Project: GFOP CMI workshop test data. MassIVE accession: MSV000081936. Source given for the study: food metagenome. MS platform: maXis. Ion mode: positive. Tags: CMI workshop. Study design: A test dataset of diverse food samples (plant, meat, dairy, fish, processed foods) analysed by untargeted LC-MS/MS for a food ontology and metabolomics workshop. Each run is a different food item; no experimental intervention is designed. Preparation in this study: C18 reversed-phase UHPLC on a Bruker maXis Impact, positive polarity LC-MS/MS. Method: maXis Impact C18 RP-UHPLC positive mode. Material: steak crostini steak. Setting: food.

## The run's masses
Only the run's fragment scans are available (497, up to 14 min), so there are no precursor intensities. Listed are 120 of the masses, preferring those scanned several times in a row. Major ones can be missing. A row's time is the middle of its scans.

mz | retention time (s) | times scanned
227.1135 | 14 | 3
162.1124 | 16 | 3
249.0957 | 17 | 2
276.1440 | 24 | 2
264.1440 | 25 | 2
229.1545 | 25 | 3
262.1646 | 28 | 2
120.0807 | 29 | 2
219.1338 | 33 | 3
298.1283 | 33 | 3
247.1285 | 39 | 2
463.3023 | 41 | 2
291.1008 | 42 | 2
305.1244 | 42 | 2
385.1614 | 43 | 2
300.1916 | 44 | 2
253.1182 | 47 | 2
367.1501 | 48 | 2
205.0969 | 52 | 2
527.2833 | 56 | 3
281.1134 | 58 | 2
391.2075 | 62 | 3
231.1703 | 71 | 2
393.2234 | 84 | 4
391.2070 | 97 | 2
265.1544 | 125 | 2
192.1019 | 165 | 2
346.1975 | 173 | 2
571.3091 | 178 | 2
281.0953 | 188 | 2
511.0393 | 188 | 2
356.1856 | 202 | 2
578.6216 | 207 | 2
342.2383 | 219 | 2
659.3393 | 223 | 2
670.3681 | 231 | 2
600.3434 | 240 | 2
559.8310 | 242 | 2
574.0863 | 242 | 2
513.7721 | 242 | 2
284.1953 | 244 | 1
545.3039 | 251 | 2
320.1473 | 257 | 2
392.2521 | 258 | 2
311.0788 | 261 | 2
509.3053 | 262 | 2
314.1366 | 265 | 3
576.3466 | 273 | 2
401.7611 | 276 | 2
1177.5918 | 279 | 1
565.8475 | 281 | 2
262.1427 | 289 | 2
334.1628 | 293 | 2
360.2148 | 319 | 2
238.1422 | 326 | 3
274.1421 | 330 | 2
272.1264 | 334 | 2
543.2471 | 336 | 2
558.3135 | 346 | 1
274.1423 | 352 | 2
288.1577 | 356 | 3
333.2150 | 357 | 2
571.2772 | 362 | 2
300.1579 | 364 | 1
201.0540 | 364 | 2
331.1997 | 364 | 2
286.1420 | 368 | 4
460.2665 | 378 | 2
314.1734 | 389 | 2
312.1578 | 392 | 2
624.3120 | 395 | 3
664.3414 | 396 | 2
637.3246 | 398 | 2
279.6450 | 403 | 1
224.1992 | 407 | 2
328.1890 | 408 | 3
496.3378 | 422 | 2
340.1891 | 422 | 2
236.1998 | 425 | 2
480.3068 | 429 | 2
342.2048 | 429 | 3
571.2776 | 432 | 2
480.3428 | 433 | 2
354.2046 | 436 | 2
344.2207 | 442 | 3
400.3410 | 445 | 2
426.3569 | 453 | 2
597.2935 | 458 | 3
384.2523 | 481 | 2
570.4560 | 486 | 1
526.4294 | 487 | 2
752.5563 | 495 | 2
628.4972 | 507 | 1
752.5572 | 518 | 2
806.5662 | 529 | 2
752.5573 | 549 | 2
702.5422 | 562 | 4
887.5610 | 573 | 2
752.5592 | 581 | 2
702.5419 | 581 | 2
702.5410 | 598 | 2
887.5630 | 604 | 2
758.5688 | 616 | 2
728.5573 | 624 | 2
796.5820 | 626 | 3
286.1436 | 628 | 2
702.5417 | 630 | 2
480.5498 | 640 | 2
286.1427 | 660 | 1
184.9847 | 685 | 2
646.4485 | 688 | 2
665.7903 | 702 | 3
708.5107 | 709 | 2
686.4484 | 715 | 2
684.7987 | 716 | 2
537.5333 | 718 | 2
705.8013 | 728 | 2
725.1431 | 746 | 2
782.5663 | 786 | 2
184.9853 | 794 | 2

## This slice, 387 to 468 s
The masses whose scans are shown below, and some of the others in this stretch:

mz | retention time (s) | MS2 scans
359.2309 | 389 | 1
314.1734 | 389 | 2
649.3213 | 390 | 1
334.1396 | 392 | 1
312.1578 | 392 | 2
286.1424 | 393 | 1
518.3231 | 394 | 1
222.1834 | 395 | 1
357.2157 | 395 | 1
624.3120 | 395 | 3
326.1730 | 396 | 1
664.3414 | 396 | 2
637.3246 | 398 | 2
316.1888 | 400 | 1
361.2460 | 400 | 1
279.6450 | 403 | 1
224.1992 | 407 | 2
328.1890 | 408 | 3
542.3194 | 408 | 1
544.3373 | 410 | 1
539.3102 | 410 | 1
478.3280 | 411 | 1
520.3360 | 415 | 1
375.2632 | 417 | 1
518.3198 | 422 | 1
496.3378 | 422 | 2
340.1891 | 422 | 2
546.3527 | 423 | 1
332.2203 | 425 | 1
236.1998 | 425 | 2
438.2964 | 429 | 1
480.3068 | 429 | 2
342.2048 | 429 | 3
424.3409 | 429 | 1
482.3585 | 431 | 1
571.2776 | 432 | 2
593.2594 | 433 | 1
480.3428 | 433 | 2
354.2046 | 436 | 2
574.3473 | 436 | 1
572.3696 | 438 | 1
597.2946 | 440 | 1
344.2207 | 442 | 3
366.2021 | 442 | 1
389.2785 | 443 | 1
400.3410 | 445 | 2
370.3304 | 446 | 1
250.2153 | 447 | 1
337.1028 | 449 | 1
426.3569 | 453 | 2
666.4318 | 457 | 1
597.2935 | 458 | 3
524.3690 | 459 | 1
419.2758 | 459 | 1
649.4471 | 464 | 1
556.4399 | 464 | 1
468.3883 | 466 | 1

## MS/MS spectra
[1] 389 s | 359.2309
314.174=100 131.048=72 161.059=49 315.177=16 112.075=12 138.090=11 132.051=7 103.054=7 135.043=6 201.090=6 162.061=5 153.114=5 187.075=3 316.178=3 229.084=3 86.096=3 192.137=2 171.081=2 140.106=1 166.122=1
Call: Precursor loses C2H7N to 314.174. Tentative formulas, best first: C21H31N2O3+, score 0.34.

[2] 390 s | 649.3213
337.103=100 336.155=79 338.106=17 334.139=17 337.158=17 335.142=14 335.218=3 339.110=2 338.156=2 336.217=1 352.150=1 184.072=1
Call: Best ion formula, uncertain: C38H46N2NaO6+. (p = 0.83).
Annotated peaks: 334.139 C19H21NNaO3+

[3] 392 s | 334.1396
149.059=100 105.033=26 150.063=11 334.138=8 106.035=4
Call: [M+Na]+ of C19H21NO3; best candidate, uncertain: Piperettine, O=C(C=CC=CC=Cc1ccc2c(c1)OCO2)N1CCCCC1. This ion alone may not settle the call. (p = 0.65).
Annotated peaks: 149.059 C9H9O2+ loss of C10H12NNaO; 334.138 precursor

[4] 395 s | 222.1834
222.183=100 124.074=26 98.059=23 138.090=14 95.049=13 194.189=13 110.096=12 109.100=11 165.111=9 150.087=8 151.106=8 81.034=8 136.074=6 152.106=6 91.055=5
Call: Probably FA 10:2 amide of pyrrolidine, C14H23NO, as [M+H]+. (p = 0.79).
Annotated peaks: 81.034 C5H5O+ loss of C9H19N; 91.055 C7H7+ loss of C7H17NO; 95.049 C6H7O+ loss of C8H17N; 98.059 C5H8NO+ loss of C9H16; 109.100 C8H13+ loss of C6H11NO; 110.096 C7H12N+ loss of C7H12O; 124.074 C7H10NO+ loss of C7H14; 136.074 C8H10NO+ loss of C6H14; 138.090 C8H12NO+ loss of C6H12; 152.106 C9H14NO+ loss of C5H10; 194.189 C13H24N+ loss of CO; 222.183 precursor

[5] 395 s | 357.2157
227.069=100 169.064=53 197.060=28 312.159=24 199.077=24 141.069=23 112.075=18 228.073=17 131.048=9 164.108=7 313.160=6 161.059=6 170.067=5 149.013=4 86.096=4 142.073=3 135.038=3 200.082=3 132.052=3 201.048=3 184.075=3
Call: C21H29N2O3+; most likely C21H28N2O3 as [M+H]+. No structure assigned. (p = 0.88). Likely class: Benzodioxoles.
Annotated peaks: 112.075 C6H10NO+; 131.048 C9H7O+; 141.069 C11H9+; 161.059 C10H9O2+ loss of C11H20N2O; 164.108 C10H14NO+ loss of C11H15NO2; 169.064 C12H9O+ loss of C9H20N2O2; 197.060 C13H9O2+ loss of C8H20N2O; 199.077 C13H11O2+ loss of C8H18N2O; 227.069 C14H11O3+ loss of C7H18N2; 312.159 C19H22NO3+ loss of C2H7N

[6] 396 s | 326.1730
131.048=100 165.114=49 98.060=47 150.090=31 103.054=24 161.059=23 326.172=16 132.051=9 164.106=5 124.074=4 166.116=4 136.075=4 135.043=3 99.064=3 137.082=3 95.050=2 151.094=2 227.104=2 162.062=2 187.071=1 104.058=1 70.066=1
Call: [M+H]+ of C20H23NO3, probably O=C(C=CC=CCCC=Cc1ccc2c(c1)OCO2)N1CCCC1. (p = 0.70). Likely class: Benzodioxoles.
Structure candidates for C20H23NO3 [M+H]+, most likely first: O=C(C=CC=CCCC=Cc1ccc2c(c1)OCO2)N1CCCC1 0.70; none of these 0.30
Annotated peaks: 98.060 C5H8NO+; 103.054 C8H7+; 124.074 C7H10NO+; 131.048 C9H7O+ loss of C11H17NO2; 150.090 C9H12NO+ loss of C11H12O2; 161.059 C10H9O2+ loss of C10H15NO; 164.106 C10H14NO+ loss of C10H10O2; 326.172 precursor

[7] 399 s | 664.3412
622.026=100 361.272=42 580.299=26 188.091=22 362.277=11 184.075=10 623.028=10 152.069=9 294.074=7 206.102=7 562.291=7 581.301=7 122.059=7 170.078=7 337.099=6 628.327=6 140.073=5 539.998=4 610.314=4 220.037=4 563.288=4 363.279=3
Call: C31H55NO12P+; most likely C31H54NO12P as [M+H]+. No structure assigned.

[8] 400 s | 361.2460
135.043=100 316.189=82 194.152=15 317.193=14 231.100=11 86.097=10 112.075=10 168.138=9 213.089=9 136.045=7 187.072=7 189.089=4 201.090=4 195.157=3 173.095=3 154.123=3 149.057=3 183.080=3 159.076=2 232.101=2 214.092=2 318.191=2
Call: C21H33N2O3+; most likely C21H32N2O3 as [M+H]+. No structure assigned. (p = 0.75).
Annotated peaks: 86.097 C5H12N+; 112.075 C6H10NO+; 135.043 C8H7O2+; 168.138 C10H18NO+ loss of C11H15NO2; 189.089 C12H13O2+ loss of C9H20N2O; 194.152 C12H20NO+ loss of C9H13NO2; 201.090 C13H13O2+ loss of C8H20N2O; 231.100 C14H15O3+ loss of C7H18N2; 316.189 C19H26NO3+ loss of C2H7N

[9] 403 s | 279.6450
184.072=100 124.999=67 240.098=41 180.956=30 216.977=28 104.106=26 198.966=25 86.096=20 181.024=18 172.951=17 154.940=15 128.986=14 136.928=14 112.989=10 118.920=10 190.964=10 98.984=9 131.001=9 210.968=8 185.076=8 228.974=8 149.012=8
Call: Unknown.

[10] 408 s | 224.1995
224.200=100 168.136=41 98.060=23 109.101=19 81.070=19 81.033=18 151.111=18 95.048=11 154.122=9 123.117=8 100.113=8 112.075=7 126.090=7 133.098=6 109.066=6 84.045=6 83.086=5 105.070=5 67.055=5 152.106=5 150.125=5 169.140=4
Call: Probably FA 10:2 amide of isobutylamine, C14H25NO, as [M+H]+. (p = 0.77).
Annotated peaks: 67.055 C5H7+ loss of C9H19NO; 81.033 C5H5O+ loss of C9H21N; 81.070 C6H9+ loss of C8H17NO; 83.086 C6H11+ loss of C8H15NO; 84.045 C4H6NO+ loss of C10H20; 95.048 C6H7O+ loss of C8H19N; 98.060 C5H8NO+ loss of C9H18; 100.113 C6H14N+ loss of C8H12O; 105.070 C8H9+; 109.066 C7H9O+ loss of C7H17N; 109.101 C8H13+ loss of C6H13NO; 112.075 C6H10NO+ loss of C8H16; 123.117 C9H15+ loss of C5H11NO; 126.090 C7H12NO+ loss of C7H14; 151.111 C10H15O+ loss of C4H11N; 152.106 C9H14NO+ loss of C5H12; 154.122 C9H16NO+ loss of C5H10; 168.136 C10H18NO+ loss of C4H8; 224.200 precursor

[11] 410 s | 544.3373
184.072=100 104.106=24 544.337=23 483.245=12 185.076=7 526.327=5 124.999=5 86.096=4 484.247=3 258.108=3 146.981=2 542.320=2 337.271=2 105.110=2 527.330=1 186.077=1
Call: Probably LPC 20:4, C28H50NO7P, as [M+H]+. (p = 0.88).
Annotated peaks: 104.106 C5H14NO+; 124.999 C2H6O4P+; 184.072 C5H15NO4P+; 526.327 C28H49NO6P+ loss of H2O; 544.337 precursor

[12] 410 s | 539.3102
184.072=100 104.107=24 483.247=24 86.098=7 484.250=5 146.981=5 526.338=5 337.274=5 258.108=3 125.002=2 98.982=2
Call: Precursor loses C4H8 to 483.247. By mass alone: 104.107 C5H14NO+, 86.098 C5H12N+. Possible markers: 104.107 (choline).

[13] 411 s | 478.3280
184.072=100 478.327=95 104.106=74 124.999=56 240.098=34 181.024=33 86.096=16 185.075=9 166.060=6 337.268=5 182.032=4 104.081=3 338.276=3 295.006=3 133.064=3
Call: By mass alone: 104.106 C5H14NO+, 86.096 C5H12N+. Possible markers: 104.106 (choline).

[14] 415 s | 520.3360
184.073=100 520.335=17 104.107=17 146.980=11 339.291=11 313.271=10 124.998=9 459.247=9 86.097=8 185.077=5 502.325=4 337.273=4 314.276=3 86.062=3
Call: A weak lead: LPC 18:2, C26H50NO7P, [M+H]+. (p = 0.54).
Annotated peaks: 86.097 C5H12N+; 104.107 C5H14NO+; 184.073 C5H15NO4P+; 313.271 C19H37O3+; 520.335 precursor

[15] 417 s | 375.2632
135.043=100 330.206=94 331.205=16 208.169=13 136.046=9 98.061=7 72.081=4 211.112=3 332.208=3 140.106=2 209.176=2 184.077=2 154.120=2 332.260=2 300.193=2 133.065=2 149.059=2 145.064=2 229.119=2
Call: C22H35N2O3+; most likely C22H34N2O3 as [M+H]+. No structure assigned. (p = 0.77). Likely class: Benzodioxoles.
Annotated peaks: 98.061 C5H8NO+; 135.043 C8H7O2+; 208.169 C13H22NO+ loss of C9H13NO2; 330.206 C20H28NO3+ loss of C2H7N

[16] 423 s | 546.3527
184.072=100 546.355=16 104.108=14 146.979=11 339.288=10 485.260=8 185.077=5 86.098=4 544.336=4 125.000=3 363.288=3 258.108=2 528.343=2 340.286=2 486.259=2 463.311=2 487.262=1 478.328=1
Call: Probably LPC 20:3, C28H52NO7P, as [M+H]+. (p = 0.72).
Annotated peaks: 86.098 C5H12N+; 104.108 C5H14NO+; 184.072 C5H15NO4P+; 339.288 C21H39O3+; 546.355 precursor

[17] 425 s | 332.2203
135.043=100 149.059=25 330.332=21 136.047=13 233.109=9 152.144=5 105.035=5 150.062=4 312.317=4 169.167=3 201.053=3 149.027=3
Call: Best ion formula, uncertain: C20H30NO3+. (p = 0.86).
Annotated peaks: 105.035 C7H5O+; 135.043 C8H7O2+ loss of C12H23NO; 149.059 C9H9O2+ loss of C11H21NO; 152.144 C10H18N+ loss of C10H12O3

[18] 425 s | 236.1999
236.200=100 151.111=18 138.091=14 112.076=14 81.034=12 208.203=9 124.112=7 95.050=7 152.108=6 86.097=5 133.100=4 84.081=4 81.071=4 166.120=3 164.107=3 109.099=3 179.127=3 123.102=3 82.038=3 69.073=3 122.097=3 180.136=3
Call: Probably FA 10:2 amide of piperidine, C15H25NO, as [M+H]+. (p = 0.75).
Annotated peaks: 81.034 C5H5O+ loss of C10H21N; 81.071 C6H9+ loss of C9H17NO; 84.081 C5H10N+ loss of C10H16O; 86.097 C5H12N+ loss of C10H14O; 95.050 C6H7O+ loss of C9H19N; 109.099 C8H13+ loss of C7H13NO; 112.076 C6H10NO+ loss of C9H16; 122.097 C8H12N+ loss of C7H14O; 124.112 C8H14N+ loss of C7H12O; 133.100 C10H13+ loss of C5H13NO; 138.091 C8H12NO+ loss of C7H14; 151.111 C10H15O+ loss of C5H11N; 152.108 C9H14NO+ loss of C6H12; 164.107 C10H14NO+ loss of C5H12; 208.203 C14H26N+ loss of CO; 236.200 precursor

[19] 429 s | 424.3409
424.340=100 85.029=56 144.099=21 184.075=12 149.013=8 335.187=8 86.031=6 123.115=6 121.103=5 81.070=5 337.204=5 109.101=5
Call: Composition C25H46NO4+; not identified further. (p = 1.00).
Annotated peaks: 81.070 C6H9+; 85.029 C4H5O2+; 109.101 C8H13+; 123.115 C9H15+; 424.340 precursor

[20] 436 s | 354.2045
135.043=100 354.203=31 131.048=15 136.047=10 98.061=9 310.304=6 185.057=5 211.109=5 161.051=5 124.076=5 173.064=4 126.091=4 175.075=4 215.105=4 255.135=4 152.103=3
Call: Best ion formula, uncertain: C22H28NO3+. (p = 0.66).
Annotated peaks: 98.061 C5H8NO+; 124.076 C7H10NO+; 131.048 C9H7O+; 135.043 C8H7O2+; 211.109 C15H15O+ loss of C7H13NO2; 354.203 precursor

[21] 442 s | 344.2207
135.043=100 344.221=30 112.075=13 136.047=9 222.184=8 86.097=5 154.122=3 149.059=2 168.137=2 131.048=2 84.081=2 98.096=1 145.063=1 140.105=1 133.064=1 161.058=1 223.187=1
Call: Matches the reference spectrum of Piperolein B. Formula C21H29NO3, ion [M+H]+, structure O=C(CCCCCCC=Cc1ccc2c(c1)OCO2)N1CCCCC1.
Annotated peaks: 84.081 C5H10N+ tetrahydropyridinium (piperidine type); 86.097 C5H12N+; 98.096 C6H12N+; 112.075 C6H10NO+; 131.048 C9H7O+; 133.064 C9H9O+; 135.043 C8H7O2+; 140.105 C8H14NO+; 145.063 C10H9O+ loss of C11H21NO2; 154.122 C9H16NO+ loss of C12H14O2; 222.184 C14H24NO+ loss of C7H6O2; 344.221 precursor

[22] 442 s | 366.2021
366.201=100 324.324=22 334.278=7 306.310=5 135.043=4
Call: Comes out with scan 21, and the two masses fit one molecule, C21H29NO3, as [M+H]+ there and [M+Na]+ here. So this ion is probably C21H29NNaO3+.

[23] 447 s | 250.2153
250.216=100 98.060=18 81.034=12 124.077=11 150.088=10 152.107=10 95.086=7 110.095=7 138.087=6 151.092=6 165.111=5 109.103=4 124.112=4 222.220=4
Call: A weak lead: FA 12:2 amide of pyrrolidine, C16H27NO, [M+H]+. (p = 0.70).
Annotated peaks: 81.034 C5H5O+ loss of C11H23N; 95.086 C7H11+ loss of C9H17NO; 98.060 C5H8NO+ loss of C11H20; 109.103 C8H13+ loss of C8H15NO; 110.095 C7H12N+ loss of C9H16O; 124.077 C7H10NO+ loss of C9H18; 124.112 C8H14N+ loss of C8H14O; 152.107 C9H14NO+ loss of C7H14; 222.220 C15H28N+ loss of CO; 250.216 precursor

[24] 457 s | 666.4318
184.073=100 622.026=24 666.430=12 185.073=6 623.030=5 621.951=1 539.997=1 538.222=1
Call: A weak lead: PC 25:1;O2, C33H64NO10P, [M+H]+. (p = 0.82).
Annotated peaks: 184.073 C5H15NO4P+; 666.430 precursor

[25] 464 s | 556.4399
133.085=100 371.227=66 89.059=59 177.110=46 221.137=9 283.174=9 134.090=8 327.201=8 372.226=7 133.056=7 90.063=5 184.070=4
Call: [M+NH4]+ of C28H58O9; probably Octaethylene glycol monododecyl ether, CCCCCCCCCCCCOCCOCCOCCOCCOCCOCCOCCOCCO or a near isomer. (p = 0.74).
Annotated peaks: 89.059 C4H9O2+; 133.085 C6H13O3+; 177.110 C8H17O4+; 221.137 C10H21O5+; 283.174 C12H27O7+; 327.201 C14H31O8+; 371.227 C16H35O9+ loss of C12H27N

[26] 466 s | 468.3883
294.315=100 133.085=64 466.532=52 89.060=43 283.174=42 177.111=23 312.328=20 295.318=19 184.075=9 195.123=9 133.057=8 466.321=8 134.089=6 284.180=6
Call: Best ion formula, uncertain: C24H54NO7+.

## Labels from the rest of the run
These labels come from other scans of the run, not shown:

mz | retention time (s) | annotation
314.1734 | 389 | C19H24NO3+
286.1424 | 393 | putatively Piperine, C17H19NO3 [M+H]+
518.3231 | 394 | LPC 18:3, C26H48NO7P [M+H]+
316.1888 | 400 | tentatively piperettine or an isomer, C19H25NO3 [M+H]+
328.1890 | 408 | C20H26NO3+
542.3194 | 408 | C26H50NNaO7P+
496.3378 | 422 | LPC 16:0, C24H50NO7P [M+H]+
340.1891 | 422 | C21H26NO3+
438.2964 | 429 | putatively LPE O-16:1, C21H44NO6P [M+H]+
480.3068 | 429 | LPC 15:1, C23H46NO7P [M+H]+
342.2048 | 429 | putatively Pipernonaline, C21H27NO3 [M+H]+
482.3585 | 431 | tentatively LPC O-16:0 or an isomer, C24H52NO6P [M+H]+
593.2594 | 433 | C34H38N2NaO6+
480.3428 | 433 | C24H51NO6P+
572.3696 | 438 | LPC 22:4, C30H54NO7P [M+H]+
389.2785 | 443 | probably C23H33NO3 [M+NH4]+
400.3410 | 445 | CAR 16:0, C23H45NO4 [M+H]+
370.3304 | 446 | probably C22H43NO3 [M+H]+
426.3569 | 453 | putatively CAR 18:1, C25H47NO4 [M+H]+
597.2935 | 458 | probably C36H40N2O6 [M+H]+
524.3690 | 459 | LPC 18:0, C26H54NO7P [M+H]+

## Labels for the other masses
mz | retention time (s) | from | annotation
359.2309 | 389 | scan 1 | unknown
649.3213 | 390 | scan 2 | tentatively C38H46N2NaO6+
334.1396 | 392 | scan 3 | tentatively Piperettine, C19H21NO3 [M+Na]+
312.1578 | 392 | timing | probably [M+H]+ of the molecule that gives 334.1396 (tentatively Piperettine)
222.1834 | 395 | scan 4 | likely FA 10:2 amide of pyrrolidine, C14H23NO [M+H]+
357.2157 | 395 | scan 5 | probably C21H28N2O3 [M+H]+
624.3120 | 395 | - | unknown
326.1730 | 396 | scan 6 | likely O=C(C=CC=CCCC=Cc1ccc2c(c1)OCO2)N1CCCC1, C20H23NO3 [M+H]+
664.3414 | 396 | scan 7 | probably C31H54NO12P [M+H]+
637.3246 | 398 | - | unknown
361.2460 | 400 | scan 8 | probably C21H32N2O3 [M+H]+
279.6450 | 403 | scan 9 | unknown
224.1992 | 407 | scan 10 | likely FA 10:2 amide of isobutylamine, C14H25NO [M+H]+
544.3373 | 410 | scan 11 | likely LPC 20:4, C28H50NO7P [M+H]+
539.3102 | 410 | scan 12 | unknown
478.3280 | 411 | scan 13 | unknown
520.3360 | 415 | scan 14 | tentatively LPC 18:2, C26H50NO7P [M+H]+
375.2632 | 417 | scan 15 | probably C22H34N2O3 [M+H]+
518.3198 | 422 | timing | probably [M+Na]+ of the molecule that gives 496.3378 (LPC 16:0)
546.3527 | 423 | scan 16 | likely LPC 20:3, C28H52NO7P [M+H]+
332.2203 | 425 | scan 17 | tentatively C20H30NO3+
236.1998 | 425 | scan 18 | likely FA 10:2 amide of piperidine, C15H25NO [M+H]+
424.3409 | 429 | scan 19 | C25H46NO4+
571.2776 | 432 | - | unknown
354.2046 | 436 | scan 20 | tentatively C22H28NO3+
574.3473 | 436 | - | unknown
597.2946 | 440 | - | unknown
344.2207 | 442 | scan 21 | putatively Piperolein B, C21H29NO3 [M+H]+
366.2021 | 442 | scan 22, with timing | probably [M+Na]+ of the molecule that gives 344.2207 (putatively Piperolein B)
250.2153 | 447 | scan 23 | tentatively FA 12:2 amide of pyrrolidine, C16H27NO [M+H]+
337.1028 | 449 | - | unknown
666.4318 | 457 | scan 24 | tentatively PC 25:1;O2, C33H64NO10P [M+H]+
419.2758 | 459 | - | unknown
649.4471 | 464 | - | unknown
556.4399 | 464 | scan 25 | likely Octaethylene glycol monododecyl ether or an isomer, C28H58O9 [M+NH4]+, usually a lab contaminant
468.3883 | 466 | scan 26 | tentatively C24H54NO7+

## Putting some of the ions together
- At 392 s, 2 masses probably come from one molecule, tentatively Piperettine (C19H21NO3): 334.1396 [M+Na]+ and 312.1578 [M+H]+.
- At 422 s, 2 masses probably come from one molecule, LPC 16:0 (C24H50NO7P): 496.3378 [M+H]+ and 518.3198 [M+Na]+.
- At 442 s, 2 masses probably come from one molecule, putatively Piperolein B (C21H29NO3): 344.2207 [M+H]+ and 366.2021 [M+Na]+.